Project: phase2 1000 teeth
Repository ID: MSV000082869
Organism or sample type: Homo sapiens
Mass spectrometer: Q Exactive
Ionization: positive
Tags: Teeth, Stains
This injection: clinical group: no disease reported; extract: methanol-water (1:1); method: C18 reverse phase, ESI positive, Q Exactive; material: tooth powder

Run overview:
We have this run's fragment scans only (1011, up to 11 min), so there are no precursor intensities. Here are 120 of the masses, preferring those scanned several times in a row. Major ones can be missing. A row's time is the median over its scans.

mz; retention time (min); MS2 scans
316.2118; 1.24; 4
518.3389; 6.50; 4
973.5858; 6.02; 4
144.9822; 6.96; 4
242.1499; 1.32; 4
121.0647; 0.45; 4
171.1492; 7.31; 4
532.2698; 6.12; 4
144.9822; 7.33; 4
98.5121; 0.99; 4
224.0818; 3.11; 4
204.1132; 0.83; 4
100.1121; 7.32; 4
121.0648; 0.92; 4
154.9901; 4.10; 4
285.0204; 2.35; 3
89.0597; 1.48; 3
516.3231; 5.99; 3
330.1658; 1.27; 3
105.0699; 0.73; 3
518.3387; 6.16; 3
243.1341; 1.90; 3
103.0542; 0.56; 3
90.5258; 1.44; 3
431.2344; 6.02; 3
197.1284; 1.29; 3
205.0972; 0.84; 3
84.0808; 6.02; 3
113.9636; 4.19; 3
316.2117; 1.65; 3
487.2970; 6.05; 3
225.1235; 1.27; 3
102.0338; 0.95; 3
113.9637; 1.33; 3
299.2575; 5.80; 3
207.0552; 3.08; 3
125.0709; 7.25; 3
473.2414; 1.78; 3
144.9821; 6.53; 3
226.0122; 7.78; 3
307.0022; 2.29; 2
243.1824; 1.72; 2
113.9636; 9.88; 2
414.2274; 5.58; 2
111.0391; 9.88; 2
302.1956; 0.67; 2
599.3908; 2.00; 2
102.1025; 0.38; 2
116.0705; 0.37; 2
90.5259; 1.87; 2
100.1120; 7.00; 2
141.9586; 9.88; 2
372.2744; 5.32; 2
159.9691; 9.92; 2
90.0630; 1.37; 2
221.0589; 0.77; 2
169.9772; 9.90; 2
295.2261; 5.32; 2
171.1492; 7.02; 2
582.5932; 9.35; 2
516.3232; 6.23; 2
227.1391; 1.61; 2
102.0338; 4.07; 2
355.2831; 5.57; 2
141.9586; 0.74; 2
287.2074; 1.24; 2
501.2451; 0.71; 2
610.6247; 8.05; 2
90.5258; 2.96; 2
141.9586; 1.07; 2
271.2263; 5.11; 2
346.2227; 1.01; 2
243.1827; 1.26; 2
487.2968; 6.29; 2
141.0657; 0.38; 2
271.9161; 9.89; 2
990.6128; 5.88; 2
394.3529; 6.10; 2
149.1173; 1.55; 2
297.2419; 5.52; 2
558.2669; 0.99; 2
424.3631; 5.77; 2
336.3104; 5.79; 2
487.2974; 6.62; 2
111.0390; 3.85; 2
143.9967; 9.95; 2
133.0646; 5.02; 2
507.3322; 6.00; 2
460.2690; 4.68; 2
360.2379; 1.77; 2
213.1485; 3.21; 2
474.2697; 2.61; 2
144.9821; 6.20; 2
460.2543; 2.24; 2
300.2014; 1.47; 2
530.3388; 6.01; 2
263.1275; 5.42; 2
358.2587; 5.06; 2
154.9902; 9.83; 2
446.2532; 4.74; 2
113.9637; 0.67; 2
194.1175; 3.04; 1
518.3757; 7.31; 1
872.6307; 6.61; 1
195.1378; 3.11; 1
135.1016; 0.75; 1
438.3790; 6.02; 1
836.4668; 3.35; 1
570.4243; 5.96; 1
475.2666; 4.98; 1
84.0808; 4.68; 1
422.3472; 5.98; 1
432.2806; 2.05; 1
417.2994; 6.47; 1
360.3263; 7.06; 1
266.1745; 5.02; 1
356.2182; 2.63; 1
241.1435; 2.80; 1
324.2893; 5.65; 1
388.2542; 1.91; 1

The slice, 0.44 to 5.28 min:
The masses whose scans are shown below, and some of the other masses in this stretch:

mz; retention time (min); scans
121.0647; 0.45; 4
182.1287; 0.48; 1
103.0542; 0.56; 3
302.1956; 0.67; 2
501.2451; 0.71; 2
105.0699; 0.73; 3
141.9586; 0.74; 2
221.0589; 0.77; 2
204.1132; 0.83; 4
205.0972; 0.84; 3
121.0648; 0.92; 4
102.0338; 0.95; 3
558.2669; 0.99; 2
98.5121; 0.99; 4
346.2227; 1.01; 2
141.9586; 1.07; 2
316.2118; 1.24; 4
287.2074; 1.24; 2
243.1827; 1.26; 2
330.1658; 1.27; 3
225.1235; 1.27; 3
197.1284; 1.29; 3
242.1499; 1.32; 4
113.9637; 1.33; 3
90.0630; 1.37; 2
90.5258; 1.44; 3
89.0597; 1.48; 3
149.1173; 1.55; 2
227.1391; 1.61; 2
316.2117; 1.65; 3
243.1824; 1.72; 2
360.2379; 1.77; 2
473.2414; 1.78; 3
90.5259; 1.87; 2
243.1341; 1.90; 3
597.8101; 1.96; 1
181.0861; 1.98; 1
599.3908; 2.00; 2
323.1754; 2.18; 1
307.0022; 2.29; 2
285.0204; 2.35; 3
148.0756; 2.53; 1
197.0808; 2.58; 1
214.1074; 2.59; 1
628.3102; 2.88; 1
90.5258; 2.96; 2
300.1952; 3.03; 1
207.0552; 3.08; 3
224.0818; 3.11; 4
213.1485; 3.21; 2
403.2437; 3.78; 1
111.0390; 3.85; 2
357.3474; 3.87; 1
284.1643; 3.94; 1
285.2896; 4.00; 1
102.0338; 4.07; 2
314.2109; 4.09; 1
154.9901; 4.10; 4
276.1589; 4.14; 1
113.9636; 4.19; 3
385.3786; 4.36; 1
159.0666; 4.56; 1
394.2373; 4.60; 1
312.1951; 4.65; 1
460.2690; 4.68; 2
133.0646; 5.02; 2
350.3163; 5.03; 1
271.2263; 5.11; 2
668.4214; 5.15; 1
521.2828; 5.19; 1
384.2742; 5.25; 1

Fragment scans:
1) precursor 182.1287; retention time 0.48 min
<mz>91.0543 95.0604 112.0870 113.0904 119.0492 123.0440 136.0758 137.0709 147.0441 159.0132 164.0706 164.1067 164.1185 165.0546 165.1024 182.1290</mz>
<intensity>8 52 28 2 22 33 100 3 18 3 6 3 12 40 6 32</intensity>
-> Composition C9H16N3O+; not identified further. Estimated probability 0.95.
Peak formulas, by exact mass:
  m/z 91.0543 C7H7+ loss of C2H9N3O
  m/z 95.0604 C5H7N2+ loss of C4H9NO
  m/z 112.0870 C5H10N3+ loss of C4H6O
  m/z 136.0758 C8H10NO+ loss of CH6N2
  m/z 164.1185 C9H14N3+ loss of H2O
  m/z 165.1024 C9H13N2O+ loss of NH3
  m/z 182.1290 C9H16N3O+ precursor

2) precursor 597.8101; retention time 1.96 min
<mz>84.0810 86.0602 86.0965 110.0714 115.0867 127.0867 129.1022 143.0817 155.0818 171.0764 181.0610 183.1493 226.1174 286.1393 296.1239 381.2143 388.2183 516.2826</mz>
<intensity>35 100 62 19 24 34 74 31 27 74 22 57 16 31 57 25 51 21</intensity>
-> Low-mass fragments fit 171.0764 C7H11N2O3+, 155.0818 C7H11N2O2+, 143.0817 C6H11N2O2+, 129.1022 C6H13N2O+, 127.0867 C6H11N2O+, 115.0867 C5H11N2O+, 110.0714 C5H8N3+, 86.0965 C5H12N+, 86.0602 C4H8NO+, 84.0810 C5H10N+.

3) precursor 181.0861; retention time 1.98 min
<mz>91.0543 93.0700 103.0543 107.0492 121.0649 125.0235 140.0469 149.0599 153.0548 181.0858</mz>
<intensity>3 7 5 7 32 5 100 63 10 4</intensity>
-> Level 3: related to the [M+H]+ ion of 4-Allyl-2,6-dimethoxyphenol, C=CCc1cc(OC)c(O)c(OC)c1, with -CH2 (-14.0157 Da). Likely C10H12O3, observed as [M+H]+. Probably one CH2 fewer (demethylated form or lower homolog); the site is not known.
Peak formulas, by exact mass:
  m/z 91.0543 C7H7+ loss of C3H6O3
  m/z 103.0543 C8H7+ loss of C2H6O3
  m/z 107.0492 C7H7O+ loss of C3H6O2
  m/z 121.0649 C8H9O+ loss of C2H4O2
  m/z 125.0235 C6H5O3+ loss of C4H8
  m/z 140.0469 C7H8O3+•
  m/z 149.0599 C9H9O2+ loss of CH4O
  m/z 153.0548 C8H9O3+ loss of C2H4
  m/z 181.0858 C10H13O3+ precursor

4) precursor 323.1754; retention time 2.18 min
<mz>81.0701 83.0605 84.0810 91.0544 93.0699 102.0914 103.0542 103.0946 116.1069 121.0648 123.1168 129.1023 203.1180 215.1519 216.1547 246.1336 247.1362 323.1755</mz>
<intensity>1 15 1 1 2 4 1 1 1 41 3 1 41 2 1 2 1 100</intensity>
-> Composition C20H23N2O2+; not identified further. Estimated probability 1.00.
Peak formulas, by exact mass:
  m/z 83.0605 C4H7N2+
  m/z 93.0699 C7H9+
  m/z 102.0914 C5H12NO+
  m/z 121.0648 C8H9O+
  m/z 123.1168 C9H15+
  m/z 203.1180 C12H15N2O+
  m/z 323.1755 C20H23N2O2+ precursor
Structure candidates for C20H23N2O2 [M]+, most likely first:
  Cc1n(CCc2ccc(O)cc2)cc[n+]1CCc1ccc(O)cc1 (in silico), p=0.13
  not listed, p=0.87

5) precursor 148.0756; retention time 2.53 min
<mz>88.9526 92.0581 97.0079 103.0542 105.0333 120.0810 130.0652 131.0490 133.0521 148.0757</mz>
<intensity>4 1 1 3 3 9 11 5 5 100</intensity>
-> Putatively 3-methyl-2-oxindole (C9H9NO, [M+H]+): c1ccc2c(c1)C(C)C(O)=N2 Alternative with the same formula: Cc1c(O)[nH]c2ccccc12.
Peak formulas, by exact mass:
  m/z 103.0542 C8H7+ loss of CH3NO
  m/z 105.0333 C7H5O+ loss of C2H5N
  m/z 120.0810 C8H10N+ loss of CO
  m/z 130.0652 C9H8N+ loss of H2O
  m/z 131.0490 C9H7O+ loss of NH3
  m/z 133.0521 C8H7NO+•
  m/z 148.0757 C9H10NO+ precursor

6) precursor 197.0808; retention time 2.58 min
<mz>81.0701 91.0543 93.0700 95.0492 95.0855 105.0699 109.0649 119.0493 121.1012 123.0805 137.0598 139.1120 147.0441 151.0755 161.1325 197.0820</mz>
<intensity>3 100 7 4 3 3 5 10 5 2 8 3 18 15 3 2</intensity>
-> Composition C10H13O4+; not identified further. Estimated probability 1.00.
Peak formulas, by exact mass:
  m/z 91.0543 C7H7+
  m/z 93.0700 C7H9+
  m/z 95.0492 C6H7O+
  m/z 109.0649 C7H9O+ loss of C3H4O3
  m/z 119.0493 C8H7O+ loss of C2H6O3
  m/z 137.0598 C8H9O2+ loss of C2H4O2
  m/z 147.0441 C9H7O2+
  m/z 151.0755 C9H11O2+ loss of CH2O2
  m/z 197.0820 C10H13O4+ precursor

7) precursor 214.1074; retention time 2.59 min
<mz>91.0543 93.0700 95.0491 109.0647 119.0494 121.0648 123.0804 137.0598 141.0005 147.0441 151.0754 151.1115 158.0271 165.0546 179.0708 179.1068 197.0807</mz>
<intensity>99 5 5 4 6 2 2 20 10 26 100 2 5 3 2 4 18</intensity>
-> Composition C10H16NO4+; not identified further. Estimated probability 1.00.
Peak formulas, by exact mass:
  m/z 91.0543 C7H7+
  m/z 93.0700 C7H9+
  m/z 95.0491 C6H7O+
  m/z 119.0494 C8H7O+
  m/z 137.0598 C8H9O2+ loss of C2H7NO2
  m/z 147.0441 C9H7O2+
  m/z 151.0754 C9H11O2+ loss of CH5NO2
  m/z 197.0807 C10H13O4+ loss of NH3

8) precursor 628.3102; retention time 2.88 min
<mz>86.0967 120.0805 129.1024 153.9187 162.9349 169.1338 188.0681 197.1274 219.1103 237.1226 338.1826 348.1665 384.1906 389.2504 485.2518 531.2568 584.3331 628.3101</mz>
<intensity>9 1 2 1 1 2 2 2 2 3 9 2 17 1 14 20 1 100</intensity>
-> C33H43N5NaO6+; most likely C33H43N5O6 as [M+Na]+. No structure assigned. Estimated probability 0.96.
Peak formulas, by exact mass:
  m/z 86.0967 C5H12N+
  m/z 120.0805 C8H10N+
  m/z 129.1024 C6H13N2O+
  m/z 169.1338 C9H17N2O+
  m/z 188.0681 C9H11NNaO2+
  m/z 197.1274 C8H15N5O+•
  m/z 219.1103 C10H16N2NaO2+
  m/z 237.1226 C12H17N2O3+
  m/z 338.1826 C15H24N5O4+
  m/z 348.1665 C16H22N5O4+
  m/z 485.2518 C27H34N4NaO3+
  m/z 531.2568 C28H36N4NaO5+ loss of C5H7NO
  m/z 628.3101 C33H43N5NaO6+ precursor
Structure candidates for C33H43N5O6 [M+Na]+, most likely first:
  CC(C)C(N)C(=O)N1CCCC1C(=O)NC(Cc1ccccc1)C(=O)NC(Cc1ccccc1)C(=O)N1CCCC1C(=O)O (in silico), p=0.15
  CC=C(NC(=O)C(N)C(C)CC)C(=O)NC(Cc1ccccc1)C(=O)NC(Cc1ccccc1)C(=O)N1CCCC1C(=O)O (in silico), p=0.03
  not listed, p=0.82

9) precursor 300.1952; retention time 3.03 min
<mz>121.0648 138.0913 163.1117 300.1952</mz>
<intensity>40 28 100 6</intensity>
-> C19H26NO2+; most likely C19H25NO2 as [M+H]+. No structure assigned. Estimated probability 0.89.
Peak formulas, by exact mass:
  m/z 121.0648 C8H9O+
  m/z 138.0913 C8H12NO+
  m/z 163.1117 C11H15O+
  m/z 300.1952 C19H26NO2+ precursor

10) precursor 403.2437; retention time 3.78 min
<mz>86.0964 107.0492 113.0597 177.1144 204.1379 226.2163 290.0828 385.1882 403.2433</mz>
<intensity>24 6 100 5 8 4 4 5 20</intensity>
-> Best ion formula, uncertain: C19H35N2O7+. Another ion of the same compound would help confirm this. Estimated probability 0.89.
Peak formulas, by exact mass:
  m/z 86.0964 C5H12N+
  m/z 107.0492 C7H7O+
  m/z 113.0597 C6H9O2+
  m/z 204.1379 C13H18NO+
  m/z 226.2163 C14H28NO+
  m/z 403.2433 C19H35N2O7+ precursor

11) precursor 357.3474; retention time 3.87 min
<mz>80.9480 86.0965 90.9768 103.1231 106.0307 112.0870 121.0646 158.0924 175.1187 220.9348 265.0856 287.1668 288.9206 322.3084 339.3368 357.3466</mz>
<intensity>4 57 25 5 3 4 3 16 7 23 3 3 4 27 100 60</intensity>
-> C21H45N2O2+; most likely C21H44N2O2 as [M+H]+. No structure assigned. Estimated probability 0.92.
Peak formulas, by exact mass:
  m/z 86.0965 C5H12N+
  m/z 103.1231 C5H15N2+
  m/z 339.3368 C21H43N2O+ loss of H2O
  m/z 357.3466 C21H45N2O2+ precursor

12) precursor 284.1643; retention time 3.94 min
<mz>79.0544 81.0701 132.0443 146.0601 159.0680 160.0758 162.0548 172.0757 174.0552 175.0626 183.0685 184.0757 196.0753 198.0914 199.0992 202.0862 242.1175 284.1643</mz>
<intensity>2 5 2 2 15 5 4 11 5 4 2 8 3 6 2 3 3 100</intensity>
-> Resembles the [M+H]+ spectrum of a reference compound (CCCCCC=CCc1c(C)c(O)c2ccccc2[n+]1[O-], m/z 286.1802); the precursor differs by -H2. That gives C18H21NO2 ([M+H]+). The link is tentative.
Peak formulas, by exact mass:
  m/z 132.0443 C8H6NO+
  m/z 146.0601 C9H8NO+
  m/z 159.0680 C10H9NO+•
  m/z 160.0758 C10H10NO+
  m/z 162.0548 C9H8NO2+
  m/z 172.0757 C11H10NO+
  m/z 174.0552 C10H8NO2+
  m/z 175.0626 C10H9NO2+•
  m/z 183.0685 C12H9NO+•
  m/z 184.0757 C12H10NO+
  m/z 196.0753 C13H10NO+ loss of C5H12O
  m/z 198.0914 C13H12NO+ loss of C5H10O
  m/z 199.0992 C13H13NO+•
  m/z 202.0862 C12H12NO2+ loss of C6H10
  m/z 284.1643 C18H22NO2+ precursor

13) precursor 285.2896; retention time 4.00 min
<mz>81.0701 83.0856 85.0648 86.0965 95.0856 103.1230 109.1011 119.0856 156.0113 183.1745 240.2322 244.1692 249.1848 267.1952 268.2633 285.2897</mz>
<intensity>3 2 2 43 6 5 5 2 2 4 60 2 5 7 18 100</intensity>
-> Level 3: related to the [M+H]+ ion of a known compound, CCCCCCCCCC(=O)NCCCCCN, with +C2H4 (+28.0313 Da). Ion C17H37N2O+, neutral C17H36N2O. Treat the relationship as a lead only.
Peak formulas, by exact mass:
  m/z 81.0701 C6H9+
  m/z 86.0965 C5H12N+
  m/z 95.0856 C7H11+
  m/z 103.1230 C5H15N2+
  m/z 109.1011 C8H13+
  m/z 183.1745 C12H23O+
  m/z 240.2322 C15H30NO+ loss of C2H7N
  m/z 268.2633 C17H34NO+ loss of NH3
  m/z 285.2897 C17H37N2O+ precursor

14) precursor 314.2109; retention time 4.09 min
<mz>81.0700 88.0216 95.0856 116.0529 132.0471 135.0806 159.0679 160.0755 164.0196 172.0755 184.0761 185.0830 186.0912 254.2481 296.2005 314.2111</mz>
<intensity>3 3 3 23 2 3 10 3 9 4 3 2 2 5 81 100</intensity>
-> Best ion formula, uncertain: C20H28NO2+. Estimated probability 0.90.
Peak formulas, by exact mass:
  m/z 95.0856 C7H11+
  m/z 159.0679 C10H9NO+•
  m/z 172.0755 C11H10NO+
  m/z 296.2005 C20H26NO+ loss of H2O
  m/z 314.2111 C20H28NO2+ precursor

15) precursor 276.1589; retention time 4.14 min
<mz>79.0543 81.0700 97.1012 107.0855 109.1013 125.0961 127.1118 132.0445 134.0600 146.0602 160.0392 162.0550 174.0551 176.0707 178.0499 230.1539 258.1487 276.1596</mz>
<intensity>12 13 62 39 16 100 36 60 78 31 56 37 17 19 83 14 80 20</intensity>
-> C16H22NO3+; most likely C16H21NO3 as [M+H]+. No structure assigned. Estimated probability 0.79.
Peak formulas, by exact mass:
  m/z 79.0543 C6H7+
  m/z 81.0700 C6H9+
  m/z 97.1012 C7H13+
  m/z 107.0855 C8H11+
  m/z 109.1013 C8H13+
  m/z 125.0961 C8H13O+
  m/z 127.1118 C8H15O+
  m/z 132.0445 C8H6NO+
  m/z 134.0600 C8H8NO+
  m/z 146.0602 C9H8NO+
  m/z 160.0392 C9H6NO2+
  m/z 162.0550 C9H8NO2+
  m/z 174.0551 C10H8NO2+
  m/z 176.0707 C10H10NO2+
  m/z 178.0499 C9H8NO3+ loss of C7H14
  m/z 230.1539 C15H20NO+ loss of CH2O2
  m/z 258.1487 C16H20NO2+ loss of H2O
  m/z 276.1596 C16H22NO3+ precursor
Structure candidates for C16H21NO3 [M+H]+, most likely first:
  3-Heptyl-3-hydroxy-2,4(1H,3H)-quinoline-dione, CCCCCCCC1(O)C(=O)c2ccccc2N=C1O, p=0.28
  not listed, p=0.72

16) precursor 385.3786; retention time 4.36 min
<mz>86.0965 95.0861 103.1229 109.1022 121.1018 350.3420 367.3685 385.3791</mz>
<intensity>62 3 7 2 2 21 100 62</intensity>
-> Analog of 3-hydroxylauroyl cadaverine (CCCCCCCCCC(O)CC(=O)NCCCCCN); mass difference +84.0939, +C6H12. Ion C23H49N2O2+, neutral C23H48N2O2. Most simply C6H12 more (longer chain), position undetermined. Treat the relationship as a lead only.
Peak formulas, by exact mass:
  m/z 86.0965 C5H12N+
  m/z 95.0861 C7H11+
  m/z 103.1229 C5H15N2+
  m/z 121.1018 C9H13+
  m/z 350.3420 C23H44NO+ loss of H2O + NH3
  m/z 367.3685 C23H47N2O+ loss of H2O
  m/z 385.3791 C23H49N2O2+ precursor

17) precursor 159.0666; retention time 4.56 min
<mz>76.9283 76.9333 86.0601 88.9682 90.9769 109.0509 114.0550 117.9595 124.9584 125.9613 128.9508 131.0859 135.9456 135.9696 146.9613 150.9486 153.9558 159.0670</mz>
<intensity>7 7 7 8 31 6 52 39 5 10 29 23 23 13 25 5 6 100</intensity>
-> Not annotated.

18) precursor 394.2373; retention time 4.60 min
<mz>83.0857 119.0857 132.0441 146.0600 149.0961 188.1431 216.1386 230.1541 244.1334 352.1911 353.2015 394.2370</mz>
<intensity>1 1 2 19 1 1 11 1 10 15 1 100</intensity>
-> C25H32NO3+; most likely C25H31NO3 as [M+H]+. No structure assigned. Estimated probability 0.87.
Peak formulas, by exact mass:
  m/z 83.0857 C6H11+
  m/z 132.0441 C8H6NO+
  m/z 146.0600 C9H8NO+
  m/z 188.1431 C13H18N+
  m/z 216.1386 C14H18NO+
  m/z 230.1541 C15H20NO+
  m/z 244.1334 C15H18NO2+
  m/z 352.1911 C22H26NO3+ loss of C3H6
  m/z 394.2370 C25H32NO3+ precursor

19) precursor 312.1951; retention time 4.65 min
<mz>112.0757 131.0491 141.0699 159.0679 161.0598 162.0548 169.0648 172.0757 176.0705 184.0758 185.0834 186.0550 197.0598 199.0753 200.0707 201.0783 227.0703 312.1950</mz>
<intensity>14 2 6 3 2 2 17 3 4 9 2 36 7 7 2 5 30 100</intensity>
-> Best ion formula, uncertain: C20H26NO2+. Estimated probability 0.55.
Peak formulas, by exact mass:
  m/z 112.0757 C6H10NO+
  m/z 131.0491 C9H7O+
  m/z 141.0699 C11H9+
  m/z 161.0598 C10H9O2+
  m/z 162.0548 C9H8NO2+
  m/z 169.0648 C12H9O+
  m/z 172.0757 C11H10NO+
  m/z 176.0705 C10H10NO2+
  m/z 184.0758 C12H10NO+
  m/z 186.0550 C11H8NO2+
  m/z 197.0598 C13H9O2+
  m/z 199.0753 C13H11O2+
  m/z 200.0707 C12H10NO2+
  m/z 201.0783 C12H11NO2+•
  m/z 312.1950 C20H26NO2+ precursor

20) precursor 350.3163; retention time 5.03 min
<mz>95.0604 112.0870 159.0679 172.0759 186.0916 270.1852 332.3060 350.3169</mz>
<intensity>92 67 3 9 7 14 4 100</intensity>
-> C21H40N3O+; most likely C21H39N3O as [M+H]+. No structure assigned. Estimated probability 0.98.
Peak formulas, by exact mass:
  m/z 95.0604 C5H7N2+
  m/z 112.0870 C5H10N3+
  m/z 332.3060 C21H38N3+ loss of H2O
  m/z 350.3169 C21H40N3O+ precursor

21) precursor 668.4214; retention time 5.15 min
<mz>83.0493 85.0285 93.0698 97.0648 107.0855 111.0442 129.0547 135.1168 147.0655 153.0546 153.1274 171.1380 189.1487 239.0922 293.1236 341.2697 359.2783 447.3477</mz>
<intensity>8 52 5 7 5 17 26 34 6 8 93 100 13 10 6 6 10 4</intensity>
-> C32H62NO13+; most likely C32H58O13 as [M+NH4]+. No structure assigned. Estimated probability 0.97.
Peak formulas, by exact mass:
  m/z 83.0493 C5H7O+
  m/z 85.0285 C4H5O2+
  m/z 93.0698 C7H9+
  m/z 97.0648 C6H9O+
  m/z 107.0855 C8H11+
  m/z 111.0442 C6H7O2+
  m/z 129.0547 C6H9O3+
  m/z 135.1168 C10H15+
  m/z 147.0655 C6H11O4+
  m/z 153.0546 C8H9O3+
  m/z 153.1274 C10H17O+
  m/z 171.1380 C10H19O2+
  m/z 189.1487 C10H21O3+
  m/z 239.0922 C12H15O5+
  m/z 293.1236 C12H21O8+
  m/z 341.2697 C20H37O4+
  m/z 359.2783 C20H39O5+
Structure candidates for C32H58O13 [M+NH4]+, most likely first:
  Rha-Rha-C10-C10, CCCCCCCC(CC(=O)O)OC(=O)CC(CCCCCCC)OC1OC(C)C(O)C(O)C1OC1OC(C)C(O)C(O)C1O, p=0.33
  CCCCCCCC(CC(=O)O)OC(=O)CC(CCCCCCC)OC1OC(C)C(O)C(OC2OC(C)C(O)C(O)C2O)C1O, p=0.06
  not listed, p=0.61

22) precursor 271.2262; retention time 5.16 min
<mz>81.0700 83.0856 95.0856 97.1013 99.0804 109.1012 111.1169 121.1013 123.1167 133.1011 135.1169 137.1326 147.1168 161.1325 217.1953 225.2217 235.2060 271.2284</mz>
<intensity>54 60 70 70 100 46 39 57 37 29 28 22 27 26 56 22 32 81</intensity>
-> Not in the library, but it fragments like FA 18:2;O offset by -26.0157 = -C2H2. Ion C16H31O3+, neutral C16H30O3. The link is tentative.
Peak formulas, by exact mass:
  m/z 81.0700 C6H9+
  m/z 83.0856 C6H11+
  m/z 95.0856 C7H11+
  m/z 97.1013 C7H13+
  m/z 99.0804 C6H11O+
  m/z 109.1012 C8H13+
  m/z 111.1169 C8H15+
  m/z 121.1013 C9H13+
  m/z 123.1167 C9H15+
  m/z 133.1011 C10H13+
  m/z 135.1169 C10H15+
  m/z 137.1326 C10H17+
  m/z 147.1168 C11H15+
  m/z 217.1953 C16H25+ loss of 3 H2O
  m/z 225.2217 C15H29O+ loss of CH2O2
  m/z 235.2060 C16H27O+ loss of 2 H2O
  m/z 271.2284 C16H31O3+ precursor

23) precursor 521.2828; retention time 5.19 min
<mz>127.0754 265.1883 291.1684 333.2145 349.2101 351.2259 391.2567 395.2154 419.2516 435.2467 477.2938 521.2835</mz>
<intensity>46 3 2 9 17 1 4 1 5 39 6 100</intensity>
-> Tentatively C=C(C)C(=O)OCC(C)OC(=O)NCC(C)(C)CC(C)CCNC(=O)OCC(C)OC(=O)C(=C)C or a related isomer (C25H42N2O8, [M+Na]+). Estimated probability 0.50.
Peak formulas, by exact mass:
  m/z 127.0754 C7H11O2+
  m/z 265.1883 C13H26N2NaO2+
  m/z 333.2145 C17H30N2NaO3+
  m/z 349.2101 C17H30N2NaO4+
  m/z 391.2567 C20H36N2NaO4+
  m/z 419.2516 C21H36N2NaO5+
  m/z 435.2467 C21H36N2NaO6+ loss of C4H6O2
  m/z 477.2938 C24H42N2NaO6+ loss of CO2
  m/z 521.2835 C25H42N2NaO8+ precursor

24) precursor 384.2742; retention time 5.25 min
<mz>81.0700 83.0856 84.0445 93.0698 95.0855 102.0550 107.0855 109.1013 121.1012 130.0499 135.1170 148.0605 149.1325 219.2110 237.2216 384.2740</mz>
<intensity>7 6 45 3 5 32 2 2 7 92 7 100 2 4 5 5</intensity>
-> C21H37NO5, seen as [M+H]+: FA 16:1 amide of glutamic acid.
Peak formulas, by exact mass:
  m/z 81.0700 C6H9+
  m/z 83.0856 C6H11+
  m/z 84.0445 C4H6NO+
  m/z 93.0698 C7H9+
  m/z 95.0855 C7H11+
  m/z 102.0550 C4H8NO2+
  m/z 107.0855 C8H11+
  m/z 109.1013 C8H13+
  m/z 121.1012 C9H13+
  m/z 130.0499 C5H8NO3+
  m/z 135.1170 C10H15+
  m/z 148.0605 C5H10NO4+
  m/z 149.1325 C11H17+
  m/z 219.2110 C16H27+
  m/z 237.2216 C16H29O+
  m/z 384.2740 C21H38NO5+ precursor

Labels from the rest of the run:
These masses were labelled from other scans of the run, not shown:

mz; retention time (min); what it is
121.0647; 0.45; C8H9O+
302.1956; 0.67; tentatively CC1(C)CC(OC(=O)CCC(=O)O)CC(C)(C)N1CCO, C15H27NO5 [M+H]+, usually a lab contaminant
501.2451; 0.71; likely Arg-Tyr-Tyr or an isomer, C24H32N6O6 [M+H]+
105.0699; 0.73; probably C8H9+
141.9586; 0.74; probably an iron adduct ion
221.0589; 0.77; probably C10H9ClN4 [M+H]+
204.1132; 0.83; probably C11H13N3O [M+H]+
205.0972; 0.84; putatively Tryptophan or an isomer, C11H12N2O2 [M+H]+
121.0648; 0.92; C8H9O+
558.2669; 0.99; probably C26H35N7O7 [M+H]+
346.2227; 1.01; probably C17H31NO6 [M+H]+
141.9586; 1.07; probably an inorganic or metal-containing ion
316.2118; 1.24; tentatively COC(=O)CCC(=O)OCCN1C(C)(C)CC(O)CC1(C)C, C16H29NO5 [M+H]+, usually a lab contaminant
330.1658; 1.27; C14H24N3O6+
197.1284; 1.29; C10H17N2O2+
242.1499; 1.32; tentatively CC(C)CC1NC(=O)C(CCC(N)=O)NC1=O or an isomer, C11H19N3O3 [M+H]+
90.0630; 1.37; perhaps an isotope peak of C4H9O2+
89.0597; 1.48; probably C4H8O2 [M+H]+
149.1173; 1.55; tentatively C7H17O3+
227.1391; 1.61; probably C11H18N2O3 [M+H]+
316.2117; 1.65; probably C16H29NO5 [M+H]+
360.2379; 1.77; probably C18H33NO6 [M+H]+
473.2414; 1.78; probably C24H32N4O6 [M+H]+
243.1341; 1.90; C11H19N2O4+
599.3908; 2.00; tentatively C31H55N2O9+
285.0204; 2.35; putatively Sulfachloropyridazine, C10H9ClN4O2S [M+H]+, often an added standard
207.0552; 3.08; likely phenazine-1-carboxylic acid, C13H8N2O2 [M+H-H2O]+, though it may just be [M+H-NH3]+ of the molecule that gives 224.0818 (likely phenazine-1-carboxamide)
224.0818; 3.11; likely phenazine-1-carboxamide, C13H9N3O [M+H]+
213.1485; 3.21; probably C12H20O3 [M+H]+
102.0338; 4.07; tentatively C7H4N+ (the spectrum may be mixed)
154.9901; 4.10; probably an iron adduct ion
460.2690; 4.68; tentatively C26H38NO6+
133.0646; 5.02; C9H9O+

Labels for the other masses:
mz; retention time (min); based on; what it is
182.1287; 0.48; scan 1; C9H16N3O+
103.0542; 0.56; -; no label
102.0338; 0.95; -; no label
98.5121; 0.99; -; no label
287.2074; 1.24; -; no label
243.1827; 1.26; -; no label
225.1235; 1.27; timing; probably [M+H-NH3]+ of the molecule that gives 242.1499 (tentatively CC(C)CC1NC(=O)C(CCC(N)=O)NC1=O or an isomer)
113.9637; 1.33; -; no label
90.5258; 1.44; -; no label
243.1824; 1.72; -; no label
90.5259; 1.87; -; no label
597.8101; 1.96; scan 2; no label
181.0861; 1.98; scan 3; probably C10H12O3 [M+H]+
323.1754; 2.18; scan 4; C20H23N2O2+
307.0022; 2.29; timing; probably [M+Na]+ of the molecule that gives 285.0204 (putatively Sulfachloropyridazine), often an added standard
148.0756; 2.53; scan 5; putatively 3-methyl-2-oxindole or an isomer, C9H9NO [M+H]+
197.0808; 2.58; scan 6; C10H13O4+
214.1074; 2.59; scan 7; C10H16NO4+
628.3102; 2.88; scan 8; probably C33H43N5O6 [M+Na]+
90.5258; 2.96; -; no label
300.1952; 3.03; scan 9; probably C19H25NO2 [M+H]+
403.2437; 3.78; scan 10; tentatively C19H35N2O7+
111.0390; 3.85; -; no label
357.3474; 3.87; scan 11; probably C21H44N2O2 [M+H]+
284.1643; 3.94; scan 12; probably C18H21NO2 [M+H]+
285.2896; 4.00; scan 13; probably C17H36N2O [M+H]+
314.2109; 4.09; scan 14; tentatively C20H28NO2+
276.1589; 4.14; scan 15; probably C16H21NO3 [M+H]+
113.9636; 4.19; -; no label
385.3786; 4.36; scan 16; C23H49N2O2+
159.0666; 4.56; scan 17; no label
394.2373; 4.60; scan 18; probably C25H31NO3 [M+H]+
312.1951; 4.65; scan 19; tentatively C20H26NO2+
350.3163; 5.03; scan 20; probably C21H39N3O [M+H]+
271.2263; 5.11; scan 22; C16H31O3+
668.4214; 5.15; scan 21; probably C32H58O13 [M+NH4]+
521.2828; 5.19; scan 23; tentatively C=C(C)C(=O)OCC(C)OC(=O)NCC(C)(C)CC(C)CCNC(=O)OCC(C)OC(=O)C(=C)C or an isomer, C25H42N2O8 [M+Na]+
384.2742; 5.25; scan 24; putatively FA 16:1 amide of glutamic acid, C21H37NO5 [M+H]+

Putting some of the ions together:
- At 1.32 min, 2 masses probably come from one molecule, tentatively CC(C)CC1NC(=O)C(CCC(N)=O)NC1=O or an isomer (C11H19N3O3): 242.1499 [M+H]+ and 225.1235 [M+H-NH3]+.
- At 2.35 min, 2 masses probably come from one molecule, putatively Sulfachloropyridazine (C10H9ClN4O2S), often an added standard: 285.0204 [M+H]+ and 307.0022 [M+Na]+.